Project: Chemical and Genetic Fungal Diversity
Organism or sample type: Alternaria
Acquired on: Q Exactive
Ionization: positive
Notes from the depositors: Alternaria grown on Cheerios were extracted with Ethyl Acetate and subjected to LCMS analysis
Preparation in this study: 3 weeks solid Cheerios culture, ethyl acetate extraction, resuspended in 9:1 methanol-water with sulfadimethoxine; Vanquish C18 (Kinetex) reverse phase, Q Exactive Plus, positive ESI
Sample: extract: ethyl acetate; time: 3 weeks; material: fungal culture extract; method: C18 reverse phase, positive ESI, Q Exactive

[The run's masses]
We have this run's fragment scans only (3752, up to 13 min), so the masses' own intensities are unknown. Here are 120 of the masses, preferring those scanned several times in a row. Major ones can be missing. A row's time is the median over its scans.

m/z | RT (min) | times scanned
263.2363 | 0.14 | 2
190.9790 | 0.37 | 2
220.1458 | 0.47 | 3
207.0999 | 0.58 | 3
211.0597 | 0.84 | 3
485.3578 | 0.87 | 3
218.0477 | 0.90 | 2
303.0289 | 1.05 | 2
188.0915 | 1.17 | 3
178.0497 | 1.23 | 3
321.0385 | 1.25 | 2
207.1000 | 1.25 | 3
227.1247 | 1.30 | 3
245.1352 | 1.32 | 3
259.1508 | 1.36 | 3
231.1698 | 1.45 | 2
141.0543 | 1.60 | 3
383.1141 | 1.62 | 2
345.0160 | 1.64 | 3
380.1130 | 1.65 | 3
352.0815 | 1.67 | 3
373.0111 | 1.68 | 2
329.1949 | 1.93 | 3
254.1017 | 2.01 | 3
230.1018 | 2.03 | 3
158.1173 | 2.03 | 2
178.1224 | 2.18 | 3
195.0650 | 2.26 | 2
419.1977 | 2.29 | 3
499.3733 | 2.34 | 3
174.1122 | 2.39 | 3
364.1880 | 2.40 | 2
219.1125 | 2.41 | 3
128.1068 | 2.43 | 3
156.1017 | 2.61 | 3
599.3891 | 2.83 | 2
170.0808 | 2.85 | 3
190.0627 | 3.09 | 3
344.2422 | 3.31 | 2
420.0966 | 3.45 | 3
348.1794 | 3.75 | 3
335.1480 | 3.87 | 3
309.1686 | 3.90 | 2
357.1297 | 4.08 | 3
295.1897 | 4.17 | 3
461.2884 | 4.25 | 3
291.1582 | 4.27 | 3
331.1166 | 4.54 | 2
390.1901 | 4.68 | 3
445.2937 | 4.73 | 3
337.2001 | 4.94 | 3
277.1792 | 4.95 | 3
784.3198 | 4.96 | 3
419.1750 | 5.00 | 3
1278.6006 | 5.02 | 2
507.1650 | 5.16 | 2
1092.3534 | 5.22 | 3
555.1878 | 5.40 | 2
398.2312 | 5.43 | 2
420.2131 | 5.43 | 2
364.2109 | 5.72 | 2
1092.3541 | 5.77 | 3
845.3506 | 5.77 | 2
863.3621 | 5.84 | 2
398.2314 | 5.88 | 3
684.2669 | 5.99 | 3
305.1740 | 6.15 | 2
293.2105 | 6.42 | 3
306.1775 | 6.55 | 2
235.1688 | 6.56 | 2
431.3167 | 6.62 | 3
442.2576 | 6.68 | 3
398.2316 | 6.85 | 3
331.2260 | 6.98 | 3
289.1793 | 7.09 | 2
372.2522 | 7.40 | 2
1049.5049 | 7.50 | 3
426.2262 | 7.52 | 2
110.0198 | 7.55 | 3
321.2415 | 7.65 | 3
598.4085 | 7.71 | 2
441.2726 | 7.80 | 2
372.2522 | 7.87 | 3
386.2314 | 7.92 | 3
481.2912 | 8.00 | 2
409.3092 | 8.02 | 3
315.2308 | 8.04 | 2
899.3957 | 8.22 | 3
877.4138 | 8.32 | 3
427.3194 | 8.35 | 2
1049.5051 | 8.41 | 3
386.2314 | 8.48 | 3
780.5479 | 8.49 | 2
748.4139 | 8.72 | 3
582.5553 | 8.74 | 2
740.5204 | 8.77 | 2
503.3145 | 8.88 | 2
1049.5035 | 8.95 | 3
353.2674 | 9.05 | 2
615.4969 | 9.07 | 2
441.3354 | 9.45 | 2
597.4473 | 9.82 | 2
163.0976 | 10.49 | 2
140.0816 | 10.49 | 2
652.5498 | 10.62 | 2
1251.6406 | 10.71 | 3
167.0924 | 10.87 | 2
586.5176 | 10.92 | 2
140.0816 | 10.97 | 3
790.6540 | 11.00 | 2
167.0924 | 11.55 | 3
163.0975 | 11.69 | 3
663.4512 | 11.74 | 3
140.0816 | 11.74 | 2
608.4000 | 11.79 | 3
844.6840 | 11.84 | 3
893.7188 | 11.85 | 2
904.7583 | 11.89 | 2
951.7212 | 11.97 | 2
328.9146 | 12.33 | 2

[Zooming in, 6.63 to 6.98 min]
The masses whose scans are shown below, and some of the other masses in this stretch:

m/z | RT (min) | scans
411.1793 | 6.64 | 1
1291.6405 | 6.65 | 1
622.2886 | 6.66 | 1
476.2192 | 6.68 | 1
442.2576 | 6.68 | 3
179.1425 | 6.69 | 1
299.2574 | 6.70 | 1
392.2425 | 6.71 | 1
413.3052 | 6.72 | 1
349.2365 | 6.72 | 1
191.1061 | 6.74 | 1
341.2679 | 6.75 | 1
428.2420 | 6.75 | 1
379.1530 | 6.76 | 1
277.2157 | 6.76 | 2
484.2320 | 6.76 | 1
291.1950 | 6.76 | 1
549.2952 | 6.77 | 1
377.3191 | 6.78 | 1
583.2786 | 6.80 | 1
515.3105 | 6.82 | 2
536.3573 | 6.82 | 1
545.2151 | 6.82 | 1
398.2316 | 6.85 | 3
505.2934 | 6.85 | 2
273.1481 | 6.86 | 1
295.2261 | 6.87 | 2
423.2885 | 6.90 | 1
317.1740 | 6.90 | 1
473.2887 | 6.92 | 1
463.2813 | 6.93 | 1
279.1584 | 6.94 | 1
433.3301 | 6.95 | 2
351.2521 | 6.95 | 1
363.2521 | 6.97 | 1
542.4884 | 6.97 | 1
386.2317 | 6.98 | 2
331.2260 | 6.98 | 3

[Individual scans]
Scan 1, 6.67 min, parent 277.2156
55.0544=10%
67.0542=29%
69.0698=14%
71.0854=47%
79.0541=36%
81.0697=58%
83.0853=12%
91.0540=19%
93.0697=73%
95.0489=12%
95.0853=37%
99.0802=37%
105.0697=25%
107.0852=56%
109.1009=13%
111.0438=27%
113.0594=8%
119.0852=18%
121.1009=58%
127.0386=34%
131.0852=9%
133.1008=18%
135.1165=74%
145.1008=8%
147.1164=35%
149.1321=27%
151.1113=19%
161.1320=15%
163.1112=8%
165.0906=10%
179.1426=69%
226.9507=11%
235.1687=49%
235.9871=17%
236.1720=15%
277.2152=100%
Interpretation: Composition C18H29O2+; not identified further.
Peak assignments:
m/z 55.0544 C4H7+
m/z 67.0542 C5H7+
m/z 69.0698 C5H9+
m/z 71.0854 C5H11+
m/z 79.0541 C6H7+
m/z 81.0697 C6H9+
m/z 83.0853 C6H11+
m/z 91.0540 C7H7+
m/z 93.0697 C7H9+
m/z 95.0489 C6H7O+
m/z 95.0853 C7H11+
m/z 99.0802 C6H11O+
m/z 105.0697 C8H9+
m/z 107.0852 C8H11+
m/z 109.1009 C8H13+
m/z 111.0438 C6H7O2+
m/z 113.0594 C6H9O2+
m/z 119.0852 C9H11+
m/z 121.1009 C9H13+
m/z 131.0852 C10H11+
m/z 133.1008 C10H13+
m/z 135.1165 C10H15+
m/z 145.1008 C11H13+
m/z 147.1164 C11H15+
m/z 149.1321 C11H17+
m/z 151.1113 C10H15O+
m/z 161.1320 C12H17+
m/z 163.1112 C11H15O+
m/z 165.0906 C10H13O2+
m/z 179.1426 C12H19O+ (loss of C6H10O)
m/z 235.1687 C15H23O2+ (loss of C3H6)
m/z 277.2152 C18H29O2+ precursor

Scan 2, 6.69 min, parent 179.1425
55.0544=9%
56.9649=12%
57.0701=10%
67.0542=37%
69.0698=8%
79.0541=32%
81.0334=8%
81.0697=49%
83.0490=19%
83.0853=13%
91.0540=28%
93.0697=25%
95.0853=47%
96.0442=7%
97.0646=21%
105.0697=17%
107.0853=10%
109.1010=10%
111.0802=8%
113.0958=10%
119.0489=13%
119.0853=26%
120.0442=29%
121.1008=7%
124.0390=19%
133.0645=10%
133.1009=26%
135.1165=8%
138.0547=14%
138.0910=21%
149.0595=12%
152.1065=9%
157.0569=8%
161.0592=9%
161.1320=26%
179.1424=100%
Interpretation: Composition C12H19O+; not identified further.
Peak assignments:
m/z 55.0544 C4H7+
m/z 57.0701 C4H9+
m/z 67.0542 C5H7+
m/z 69.0698 C5H9+
m/z 79.0541 C6H7+
m/z 81.0334 C5H5O+ (loss of C7H14)
m/z 81.0697 C6H9+ (loss of C6H10O)
m/z 83.0490 C5H7O+ (loss of C7H12)
m/z 83.0853 C6H11+ (loss of C6H8O)
m/z 91.0540 C7H7+ (loss of C5H12O)
m/z 93.0697 C7H9+ (loss of C5H10O)
m/z 95.0853 C7H11+ (loss of C5H8O)
m/z 97.0646 C6H9O+ (loss of C6H10)
m/z 105.0697 C8H9+ (loss of C4H10O)
m/z 107.0853 C8H11+ (loss of C4H8O)
m/z 109.1010 C8H13+ (loss of C4H6O)
m/z 111.0802 C7H11O+ (loss of C5H8)
m/z 113.0958 C7H13O+ (loss of C5H6)
m/z 119.0853 C9H11+ (loss of C3H8O)
m/z 121.1008 C9H13+ (loss of C3H6O)
m/z 133.1009 C10H13+ (loss of C2H6O)
m/z 135.1165 C10H15+ (loss of C2H4O)
m/z 161.1320 C12H17+ (loss of H2O)
m/z 179.1424 C12H19O+ precursor

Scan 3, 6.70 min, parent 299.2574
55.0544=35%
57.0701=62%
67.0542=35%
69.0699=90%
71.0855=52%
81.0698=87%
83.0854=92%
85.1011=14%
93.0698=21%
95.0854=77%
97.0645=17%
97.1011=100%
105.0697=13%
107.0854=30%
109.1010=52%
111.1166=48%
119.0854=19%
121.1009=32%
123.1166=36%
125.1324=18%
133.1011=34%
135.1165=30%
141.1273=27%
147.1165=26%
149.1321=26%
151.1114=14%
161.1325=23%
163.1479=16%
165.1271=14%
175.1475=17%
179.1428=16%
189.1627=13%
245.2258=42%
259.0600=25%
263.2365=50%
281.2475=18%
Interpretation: Composition C18H35O3+; not identified further.
Peak assignments:
m/z 55.0544 C4H7+
m/z 57.0701 C4H9+
m/z 67.0542 C5H7+
m/z 69.0699 C5H9+
m/z 71.0855 C5H11+
m/z 81.0698 C6H9+
m/z 83.0854 C6H11+
m/z 85.1011 C6H13+
m/z 93.0698 C7H9+
m/z 95.0854 C7H11+
m/z 97.0645 C6H9O+
m/z 97.1011 C7H13+
m/z 105.0697 C8H9+
m/z 107.0854 C8H11+
m/z 109.1010 C8H13+
m/z 111.1166 C8H15+
m/z 119.0854 C9H11+
m/z 121.1009 C9H13+
m/z 123.1166 C9H15+
m/z 125.1324 C9H17+
m/z 133.1011 C10H13+
m/z 135.1165 C10H15+
m/z 141.1273 C9H17O+
m/z 147.1165 C11H15+
m/z 149.1321 C11H17+
m/z 151.1114 C10H15O+
m/z 161.1325 C12H17+
m/z 163.1479 C12H19+
m/z 245.2258 C18H29+ (loss of 3 H2O)
m/z 263.2365 C18H31O+ (loss of 2 H2O)
m/z 281.2475 C18H33O2+ (loss of H2O)

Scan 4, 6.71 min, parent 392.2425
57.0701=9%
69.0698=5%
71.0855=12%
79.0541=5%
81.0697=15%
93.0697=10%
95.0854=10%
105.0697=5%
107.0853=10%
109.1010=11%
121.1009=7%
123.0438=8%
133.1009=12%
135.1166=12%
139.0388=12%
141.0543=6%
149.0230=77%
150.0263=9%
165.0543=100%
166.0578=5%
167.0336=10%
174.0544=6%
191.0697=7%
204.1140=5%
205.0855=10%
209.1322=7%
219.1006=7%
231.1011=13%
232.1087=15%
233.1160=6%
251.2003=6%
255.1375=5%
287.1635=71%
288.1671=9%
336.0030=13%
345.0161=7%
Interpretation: Ion C22H34NO5+, likely [M+NH4]+ of C22H30O5; structure open.
Peak assignments:
m/z 57.0701 C4H9+
m/z 69.0698 C5H9+
m/z 71.0855 C5H11+
m/z 79.0541 C6H7+
m/z 81.0697 C6H9+
m/z 93.0697 C7H9+
m/z 95.0854 C7H11+
m/z 105.0697 C8H9+
m/z 107.0853 C8H11+
m/z 109.1010 C8H13+
m/z 121.1009 C9H13+
m/z 123.0438 C7H7O2+
m/z 133.1009 C10H13+
m/z 135.1166 C10H15+
m/z 139.0388 C7H7O3+
m/z 141.0543 C7H9O3+
m/z 149.0230 C8H5O3+
m/z 165.0543 C9H9O3+
m/z 167.0336 C8H7O4+
m/z 174.0544 C10H8NO2+
m/z 191.0697 C11H11O3+
m/z 205.0855 C12H13O3+
m/z 209.1322 C16H17+
m/z 219.1006 C13H15O3+
m/z 231.1011 C14H15O3+
m/z 232.1087 C14H16O3+•
m/z 233.1160 C14H17O3+
m/z 251.2003 C16H27O2+
m/z 287.1635 C18H23O3+

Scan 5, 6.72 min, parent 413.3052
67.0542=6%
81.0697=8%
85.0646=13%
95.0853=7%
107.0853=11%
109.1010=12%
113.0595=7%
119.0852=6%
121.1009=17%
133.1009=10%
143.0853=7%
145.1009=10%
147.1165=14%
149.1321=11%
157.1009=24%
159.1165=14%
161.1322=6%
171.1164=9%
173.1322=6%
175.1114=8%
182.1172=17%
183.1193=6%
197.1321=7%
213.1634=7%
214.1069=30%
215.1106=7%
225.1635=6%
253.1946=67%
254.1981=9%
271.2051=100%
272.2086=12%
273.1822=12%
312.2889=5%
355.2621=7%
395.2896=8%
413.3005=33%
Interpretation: Composition C27H41O3+; not identified further. Class: Steroids and steroid derivatives.
Peak assignments:
m/z 67.0542 C5H7+
m/z 81.0697 C6H9+
m/z 85.0646 C5H9O+
m/z 95.0853 C7H11+
m/z 107.0853 C8H11+
m/z 109.1010 C8H13+
m/z 113.0595 C6H9O2+
m/z 119.0852 C9H11+
m/z 121.1009 C9H13+
m/z 133.1009 C10H13+
m/z 143.0853 C11H11+
m/z 145.1009 C11H13+
m/z 147.1165 C11H15+
m/z 149.1321 C11H17+
m/z 157.1009 C12H13+
m/z 159.1165 C12H15+
m/z 161.1322 C12H17+
m/z 171.1164 C13H15+
m/z 173.1322 C13H17+
m/z 175.1114 C12H15O+
m/z 197.1321 C15H17+
m/z 213.1634 C16H21+
m/z 225.1635 C17H21+
m/z 253.1946 C19H25+
m/z 271.2051 C19H27O+
m/z 355.2621 C24H35O2+ (loss of C3H6O)
m/z 413.3005 C27H41O3+ precursor

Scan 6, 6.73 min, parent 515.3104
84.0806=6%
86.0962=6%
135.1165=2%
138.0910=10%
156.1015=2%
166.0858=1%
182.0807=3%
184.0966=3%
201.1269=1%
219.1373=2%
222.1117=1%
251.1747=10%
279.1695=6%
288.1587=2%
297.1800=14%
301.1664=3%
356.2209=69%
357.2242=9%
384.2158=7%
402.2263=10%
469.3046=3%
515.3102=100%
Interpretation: Best ion formula, uncertain: C29H43N2O6+. Class: Carboxylic acids and derivatives.
Peak assignments:
m/z 84.0806 C5H10N+
m/z 86.0962 C5H12N+
m/z 138.0910 C8H12NO+
m/z 182.0807 C9H12NO3+
m/z 184.0966 C9H14NO3+
m/z 251.1747 C14H23N2O2+
m/z 279.1695 C15H23N2O3+
m/z 297.1800 C15H25N2O4+
m/z 356.2209 C22H30NO3+
m/z 384.2158 C23H30NO4+
m/z 402.2263 C23H32NO5+
m/z 469.3046 C28H41N2O4+ (loss of CH2O2)
m/z 515.3102 C29H43N2O6+ precursor

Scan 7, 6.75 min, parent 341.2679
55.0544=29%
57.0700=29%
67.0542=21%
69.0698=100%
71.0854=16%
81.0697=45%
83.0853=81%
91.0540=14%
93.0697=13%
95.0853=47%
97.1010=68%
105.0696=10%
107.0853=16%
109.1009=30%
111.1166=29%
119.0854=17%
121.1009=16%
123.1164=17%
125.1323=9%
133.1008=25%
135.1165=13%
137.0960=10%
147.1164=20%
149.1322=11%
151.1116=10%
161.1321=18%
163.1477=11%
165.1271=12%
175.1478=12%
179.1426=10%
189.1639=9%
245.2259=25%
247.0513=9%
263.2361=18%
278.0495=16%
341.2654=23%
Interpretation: Composition C20H37O4+; not identified further. Class: Fatty Acyls.
Peak assignments:
m/z 55.0544 C4H7+
m/z 57.0700 C4H9+
m/z 67.0542 C5H7+
m/z 69.0698 C5H9+
m/z 71.0854 C5H11+
m/z 81.0697 C6H9+
m/z 83.0853 C6H11+
m/z 91.0540 C7H7+
m/z 93.0697 C7H9+
m/z 95.0853 C7H11+
m/z 97.1010 C7H13+
m/z 105.0696 C8H9+
m/z 107.0853 C8H11+
m/z 109.1009 C8H13+
m/z 111.1166 C8H15+
m/z 119.0854 C9H11+
m/z 121.1009 C9H13+
m/z 123.1164 C9H15+
m/z 125.1323 C9H17+
m/z 133.1008 C10H13+
m/z 135.1165 C10H15+
m/z 137.0960 C9H13O+
m/z 147.1164 C11H15+
m/z 149.1322 C11H17+
m/z 151.1116 C10H15O+
m/z 161.1321 C12H17+
m/z 163.1477 C12H19+
m/z 165.1271 C11H17O+
m/z 175.1478 C13H19+
m/z 179.1426 C12H19O+
m/z 245.2259 C18H29+
m/z 263.2361 C18H31O+ (loss of C2H6O3)
m/z 341.2654 C20H37O4+ precursor

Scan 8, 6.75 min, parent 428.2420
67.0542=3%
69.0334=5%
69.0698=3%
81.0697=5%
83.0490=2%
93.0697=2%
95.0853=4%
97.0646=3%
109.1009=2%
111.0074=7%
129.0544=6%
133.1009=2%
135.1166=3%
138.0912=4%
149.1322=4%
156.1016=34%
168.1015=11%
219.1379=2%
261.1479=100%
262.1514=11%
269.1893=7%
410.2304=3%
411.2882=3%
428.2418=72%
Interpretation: Ion C25H34NO5+; neutral C25H33NO5, RDBE 10; structure open.
Peak assignments:
m/z 69.0334 C4H5O+
m/z 81.0697 C6H9+
m/z 95.0853 C7H11+
m/z 111.0074 C5H3O3+
m/z 129.0544 C6H9O3+
m/z 138.0912 C8H12NO+
m/z 156.1016 C8H14NO2+
m/z 168.1015 C9H14NO2+
m/z 261.1479 C16H21O3+
m/z 269.1893 C19H25O+
m/z 428.2418 C25H34NO5+ precursor

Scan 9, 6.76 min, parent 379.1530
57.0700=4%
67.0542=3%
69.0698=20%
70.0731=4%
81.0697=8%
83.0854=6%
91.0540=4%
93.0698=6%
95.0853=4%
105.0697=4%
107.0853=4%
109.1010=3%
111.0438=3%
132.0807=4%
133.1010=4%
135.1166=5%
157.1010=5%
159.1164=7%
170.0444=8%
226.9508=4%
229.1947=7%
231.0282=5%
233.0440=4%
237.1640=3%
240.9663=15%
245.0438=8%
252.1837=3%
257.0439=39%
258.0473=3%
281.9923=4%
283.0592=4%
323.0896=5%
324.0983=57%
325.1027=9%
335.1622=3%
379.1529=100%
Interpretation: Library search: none. Candidate ion formulas, none certain: C23H23O5+ 0.70. Under C23H23O5+: peaks explained: 283.0592 C16H11O5+, 257.0439 C14H9O5+, 245.0438 C13H9O5+, 233.0440 C12H9O5+, 231.0282 C12H7O5+, 159.1164 C12H15+, 157.1010 C12H13+, 135.1166 C10H15+, 133.1010 C10H13+, 111.0438 C6H7O2+, 109.1010 C8H13+, 107.0853 C8H11+, 105.0697 C8H9+, 95.0853 C7H11+, 93.0698 C7H9+, 91.0540 C7H7+, 83.0854 C6H11+, 81.0697 C6H9+, 69.0698 C5H9+, 67.0542 C5H7+, 57.0700 C4H9+.

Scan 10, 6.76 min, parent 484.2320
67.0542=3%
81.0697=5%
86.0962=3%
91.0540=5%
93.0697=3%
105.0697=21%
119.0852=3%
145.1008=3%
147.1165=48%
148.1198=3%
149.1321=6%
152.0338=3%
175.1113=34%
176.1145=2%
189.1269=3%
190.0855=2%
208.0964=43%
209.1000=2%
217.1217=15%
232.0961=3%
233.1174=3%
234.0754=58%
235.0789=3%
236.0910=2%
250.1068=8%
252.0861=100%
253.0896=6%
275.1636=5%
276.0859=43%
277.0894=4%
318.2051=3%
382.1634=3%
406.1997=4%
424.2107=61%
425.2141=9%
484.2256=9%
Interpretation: Composition C27H34NO7+; not identified further.
Peak assignments:
m/z 81.0697 C6H9+
m/z 91.0540 C7H7+
m/z 105.0697 C8H9+
m/z 147.1165 C11H15+
m/z 149.1321 C11H17+
m/z 175.1113 C12H15O+
m/z 208.0964 C11H14NO3+
m/z 217.1217 C14H17O2+
m/z 234.0754 C12H12NO4+
m/z 250.1068 C13H16NO4+
m/z 252.0861 C12H14NO5+
m/z 275.1636 C17H23O3+
m/z 276.0859 C14H14NO5+
m/z 424.2107 C25H30NO5+ (loss of C2H4O2)

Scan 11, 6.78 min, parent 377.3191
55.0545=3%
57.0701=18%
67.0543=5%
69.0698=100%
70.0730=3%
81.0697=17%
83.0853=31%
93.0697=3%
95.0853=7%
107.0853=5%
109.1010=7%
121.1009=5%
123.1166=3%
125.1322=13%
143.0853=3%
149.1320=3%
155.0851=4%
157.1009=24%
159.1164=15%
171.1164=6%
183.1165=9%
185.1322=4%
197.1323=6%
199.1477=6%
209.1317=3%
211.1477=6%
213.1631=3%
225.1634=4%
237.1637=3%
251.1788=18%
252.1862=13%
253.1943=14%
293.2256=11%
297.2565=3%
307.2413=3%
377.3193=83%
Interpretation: Composition C28H41+; not identified further. Class: Steroids and steroid derivatives.
Peak assignments:
m/z 57.0701 C4H9+
m/z 67.0543 C5H7+
m/z 69.0698 C5H9+
m/z 81.0697 C6H9+
m/z 83.0853 C6H11+
m/z 95.0853 C7H11+
m/z 107.0853 C8H11+
m/z 109.1010 C8H13+
m/z 121.1009 C9H13+
m/z 125.1322 C9H17+
m/z 155.0851 C12H11+
m/z 157.1009 C12H13+
m/z 159.1164 C12H15+
m/z 171.1164 C13H15+
m/z 183.1165 C14H15+
m/z 185.1322 C14H17+
m/z 197.1323 C15H17+
m/z 199.1477 C15H19+
m/z 211.1477 C16H19+
m/z 225.1634 C17H21+
m/z 251.1788 C19H23+
m/z 252.1862 C19H24+•
m/z 253.1943 C19H25+
m/z 293.2256 C22H29+ (loss of C6H12)
m/z 377.3193 C28H41+ precursor

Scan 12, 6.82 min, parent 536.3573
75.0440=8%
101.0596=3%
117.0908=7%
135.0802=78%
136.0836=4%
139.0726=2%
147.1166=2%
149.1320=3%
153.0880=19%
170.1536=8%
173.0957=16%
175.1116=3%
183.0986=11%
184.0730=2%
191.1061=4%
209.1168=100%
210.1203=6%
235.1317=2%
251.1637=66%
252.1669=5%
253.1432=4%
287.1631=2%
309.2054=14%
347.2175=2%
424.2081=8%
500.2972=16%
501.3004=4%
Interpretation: Ion C30H50NO7+, likely [M+NH4]+ of C30H46O7; structure open. Class: Benzene and substituted derivatives.
Peak assignments:
m/z 75.0440 C3H7O2+
m/z 117.0908 C6H13O2+
m/z 135.0802 C9H11O+
m/z 170.1536 C10H20NO+
m/z 173.0957 C12H13O+
m/z 191.1061 C12H15O2+
m/z 209.1168 C12H17O3+
m/z 251.1637 C15H23O3+
m/z 309.2054 C18H29O4+

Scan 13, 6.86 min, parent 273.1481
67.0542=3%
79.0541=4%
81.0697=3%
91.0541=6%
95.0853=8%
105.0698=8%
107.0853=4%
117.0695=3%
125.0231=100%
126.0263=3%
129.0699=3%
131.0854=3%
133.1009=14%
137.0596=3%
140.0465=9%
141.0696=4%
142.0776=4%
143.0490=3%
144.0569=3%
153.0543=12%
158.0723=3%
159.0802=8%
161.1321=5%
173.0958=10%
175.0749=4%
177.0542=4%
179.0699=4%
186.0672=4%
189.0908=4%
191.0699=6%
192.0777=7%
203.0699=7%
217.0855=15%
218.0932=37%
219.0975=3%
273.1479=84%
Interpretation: Composition C17H21O3+; not identified further.
Peak assignments:
m/z 91.0541 C7H7+
m/z 95.0853 C7H11+
m/z 105.0698 C8H9+
m/z 125.0231 C6H5O3+
m/z 133.1009 C10H13+
m/z 141.0696 C11H9+
m/z 153.0543 C8H9O3+
m/z 159.0802 C11H11O+
m/z 161.1321 C12H17+
m/z 173.0958 C12H13O+
m/z 175.0749 C11H11O2+ (loss of C6H10O)
m/z 177.0542 C10H9O3+ (loss of C7H12)
m/z 179.0699 C10H11O3+ (loss of C7H10)
m/z 191.0699 C11H11O3+ (loss of C6H10)
m/z 203.0699 C12H11O3+ (loss of C5H10)
m/z 217.0855 C13H13O3+ (loss of C4H8)
m/z 218.0932 C13H14O3+•
m/z 273.1479 C17H21O3+ precursor

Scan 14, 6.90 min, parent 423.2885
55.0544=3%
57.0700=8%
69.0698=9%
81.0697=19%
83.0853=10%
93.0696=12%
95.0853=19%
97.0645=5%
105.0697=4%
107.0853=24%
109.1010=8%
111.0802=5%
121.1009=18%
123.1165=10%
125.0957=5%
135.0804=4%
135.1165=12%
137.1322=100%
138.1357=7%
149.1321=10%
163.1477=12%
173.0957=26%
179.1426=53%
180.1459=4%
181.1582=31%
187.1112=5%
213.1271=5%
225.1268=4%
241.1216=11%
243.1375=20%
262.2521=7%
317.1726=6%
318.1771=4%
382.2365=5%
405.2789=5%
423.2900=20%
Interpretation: Best ion formula, uncertain: C28H39O3+.
Peak assignments:
m/z 57.0700 C4H9+
m/z 69.0698 C5H9+
m/z 81.0697 C6H9+
m/z 83.0853 C6H11+
m/z 93.0696 C7H9+
m/z 95.0853 C7H11+
m/z 97.0645 C6H9O+
m/z 107.0853 C8H11+
m/z 109.1010 C8H13+
m/z 111.0802 C7H11O+
m/z 121.1009 C9H13+
m/z 123.1165 C9H15+
m/z 125.0957 C8H13O+
m/z 135.0804 C9H11O+
m/z 135.1165 C10H15+
m/z 137.1322 C10H17+
m/z 149.1321 C11H17+
m/z 163.1477 C12H19+
m/z 173.0957 C12H13O+
m/z 179.1426 C12H19O+
m/z 181.1582 C12H21O+
m/z 187.1112 C13H15O+
m/z 213.1271 C15H17O+
m/z 225.1268 C16H17O+
m/z 241.1216 C16H17O2+
m/z 243.1375 C16H19O2+
m/z 405.2789 C28H37O2+ (loss of H2O)
m/z 423.2900 C28H39O3+ precursor

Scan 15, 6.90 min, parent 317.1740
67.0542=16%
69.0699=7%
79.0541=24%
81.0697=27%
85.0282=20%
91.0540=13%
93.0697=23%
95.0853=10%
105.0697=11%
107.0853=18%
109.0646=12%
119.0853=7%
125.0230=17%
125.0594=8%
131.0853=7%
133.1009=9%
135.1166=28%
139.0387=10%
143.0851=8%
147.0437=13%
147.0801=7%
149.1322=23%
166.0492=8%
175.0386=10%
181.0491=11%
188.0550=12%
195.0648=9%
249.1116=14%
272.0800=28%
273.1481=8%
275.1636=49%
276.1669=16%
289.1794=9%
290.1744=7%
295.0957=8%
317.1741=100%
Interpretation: Best ion formula, uncertain: C19H25O4+.
Peak assignments:
m/z 67.0542 C5H7+
m/z 69.0699 C5H9+
m/z 79.0541 C6H7+
m/z 81.0697 C6H9+
m/z 85.0282 C4H5O2+
m/z 91.0540 C7H7+
m/z 93.0697 C7H9+
m/z 95.0853 C7H11+
m/z 105.0697 C8H9+
m/z 107.0853 C8H11+
m/z 109.0646 C7H9O+
m/z 119.0853 C9H11+
m/z 125.0230 C6H5O3+
m/z 125.0594 C7H9O2+
m/z 131.0853 C10H11+
m/z 133.1009 C10H13+
m/z 135.1166 C10H15+
m/z 139.0387 C7H7O3+
m/z 143.0851 C11H11+
m/z 147.0437 C9H7O2+
m/z 147.0801 C10H11O+
m/z 149.1322 C11H17+
m/z 175.0386 C10H7O3+
m/z 181.0491 C9H9O4+
m/z 195.0648 C10H11O4+
m/z 249.1116 C14H17O4+ (loss of C5H8)
m/z 273.1481 C17H21O3+ (loss of C2H4O)
m/z 275.1636 C17H23O3+ (loss of C2H2O)
m/z 289.1794 C18H25O3+ (loss of CO)
m/z 317.1741 C19H25O4+ precursor
Chance of each structure for C19H24O4 [M+H]+:
19-oxocarlactone, CC1=CC(OC=C(C=O)C=CC2=C(C)CCCC2(C)C)OC1=O (0.11)
something else (0.89)

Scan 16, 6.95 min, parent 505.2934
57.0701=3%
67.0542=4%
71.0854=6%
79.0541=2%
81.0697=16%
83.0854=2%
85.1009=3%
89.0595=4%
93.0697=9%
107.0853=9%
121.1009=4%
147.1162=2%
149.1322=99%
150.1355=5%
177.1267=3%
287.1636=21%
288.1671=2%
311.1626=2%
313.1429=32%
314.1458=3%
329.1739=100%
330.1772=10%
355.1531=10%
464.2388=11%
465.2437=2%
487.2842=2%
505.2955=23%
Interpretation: Best ion formula, uncertain: C32H41O5+. This ion alone may not settle the call.
Peak assignments:
m/z 71.0854 C5H11+
m/z 81.0697 C6H9+
m/z 93.0697 C7H9+
m/z 107.0853 C8H11+
m/z 149.1322 C11H17+
m/z 287.1636 C18H23O3+
m/z 313.1429 C19H21O4+
m/z 329.1739 C20H25O4+
m/z 355.1531 C21H23O5+
m/z 505.2955 C32H41O5+ precursor

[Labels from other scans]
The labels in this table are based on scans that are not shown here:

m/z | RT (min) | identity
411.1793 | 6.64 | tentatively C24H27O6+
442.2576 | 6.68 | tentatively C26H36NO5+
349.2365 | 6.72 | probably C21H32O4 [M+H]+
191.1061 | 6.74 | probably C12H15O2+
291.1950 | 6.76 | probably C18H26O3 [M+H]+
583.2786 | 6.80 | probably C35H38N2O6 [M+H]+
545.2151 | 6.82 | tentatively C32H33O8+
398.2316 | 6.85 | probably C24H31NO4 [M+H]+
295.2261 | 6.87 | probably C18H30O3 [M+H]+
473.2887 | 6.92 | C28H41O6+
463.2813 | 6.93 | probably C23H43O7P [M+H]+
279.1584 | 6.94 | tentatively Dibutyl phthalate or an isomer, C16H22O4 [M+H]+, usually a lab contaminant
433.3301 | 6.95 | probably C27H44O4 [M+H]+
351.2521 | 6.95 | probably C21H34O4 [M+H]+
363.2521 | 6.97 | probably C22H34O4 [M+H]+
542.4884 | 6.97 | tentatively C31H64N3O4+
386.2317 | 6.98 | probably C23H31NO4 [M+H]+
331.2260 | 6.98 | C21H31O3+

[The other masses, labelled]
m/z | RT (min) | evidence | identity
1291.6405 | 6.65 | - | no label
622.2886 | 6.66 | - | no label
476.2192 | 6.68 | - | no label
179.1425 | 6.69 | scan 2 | C12H19O+
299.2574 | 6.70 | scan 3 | C18H35O3+
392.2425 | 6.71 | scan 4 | probably C22H30O5 [M+NH4]+
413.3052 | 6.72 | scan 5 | C27H41O3+
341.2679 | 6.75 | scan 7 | C20H37O4+
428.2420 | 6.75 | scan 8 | C25H34NO5+
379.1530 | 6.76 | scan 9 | no label
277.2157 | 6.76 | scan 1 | C18H29O2+
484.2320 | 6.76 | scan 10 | C27H34NO7+
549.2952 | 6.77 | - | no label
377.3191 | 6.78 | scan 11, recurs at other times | C28H41+ (perhaps background, or a peak's tail)
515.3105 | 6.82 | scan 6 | tentatively C29H43N2O6+
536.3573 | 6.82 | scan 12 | probably C30H46O7 [M+NH4]+
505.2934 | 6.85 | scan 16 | tentatively C32H41O5+
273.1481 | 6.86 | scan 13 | C17H21O3+
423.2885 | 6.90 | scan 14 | tentatively C28H39O3+
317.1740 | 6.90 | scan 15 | tentatively C19H25O4+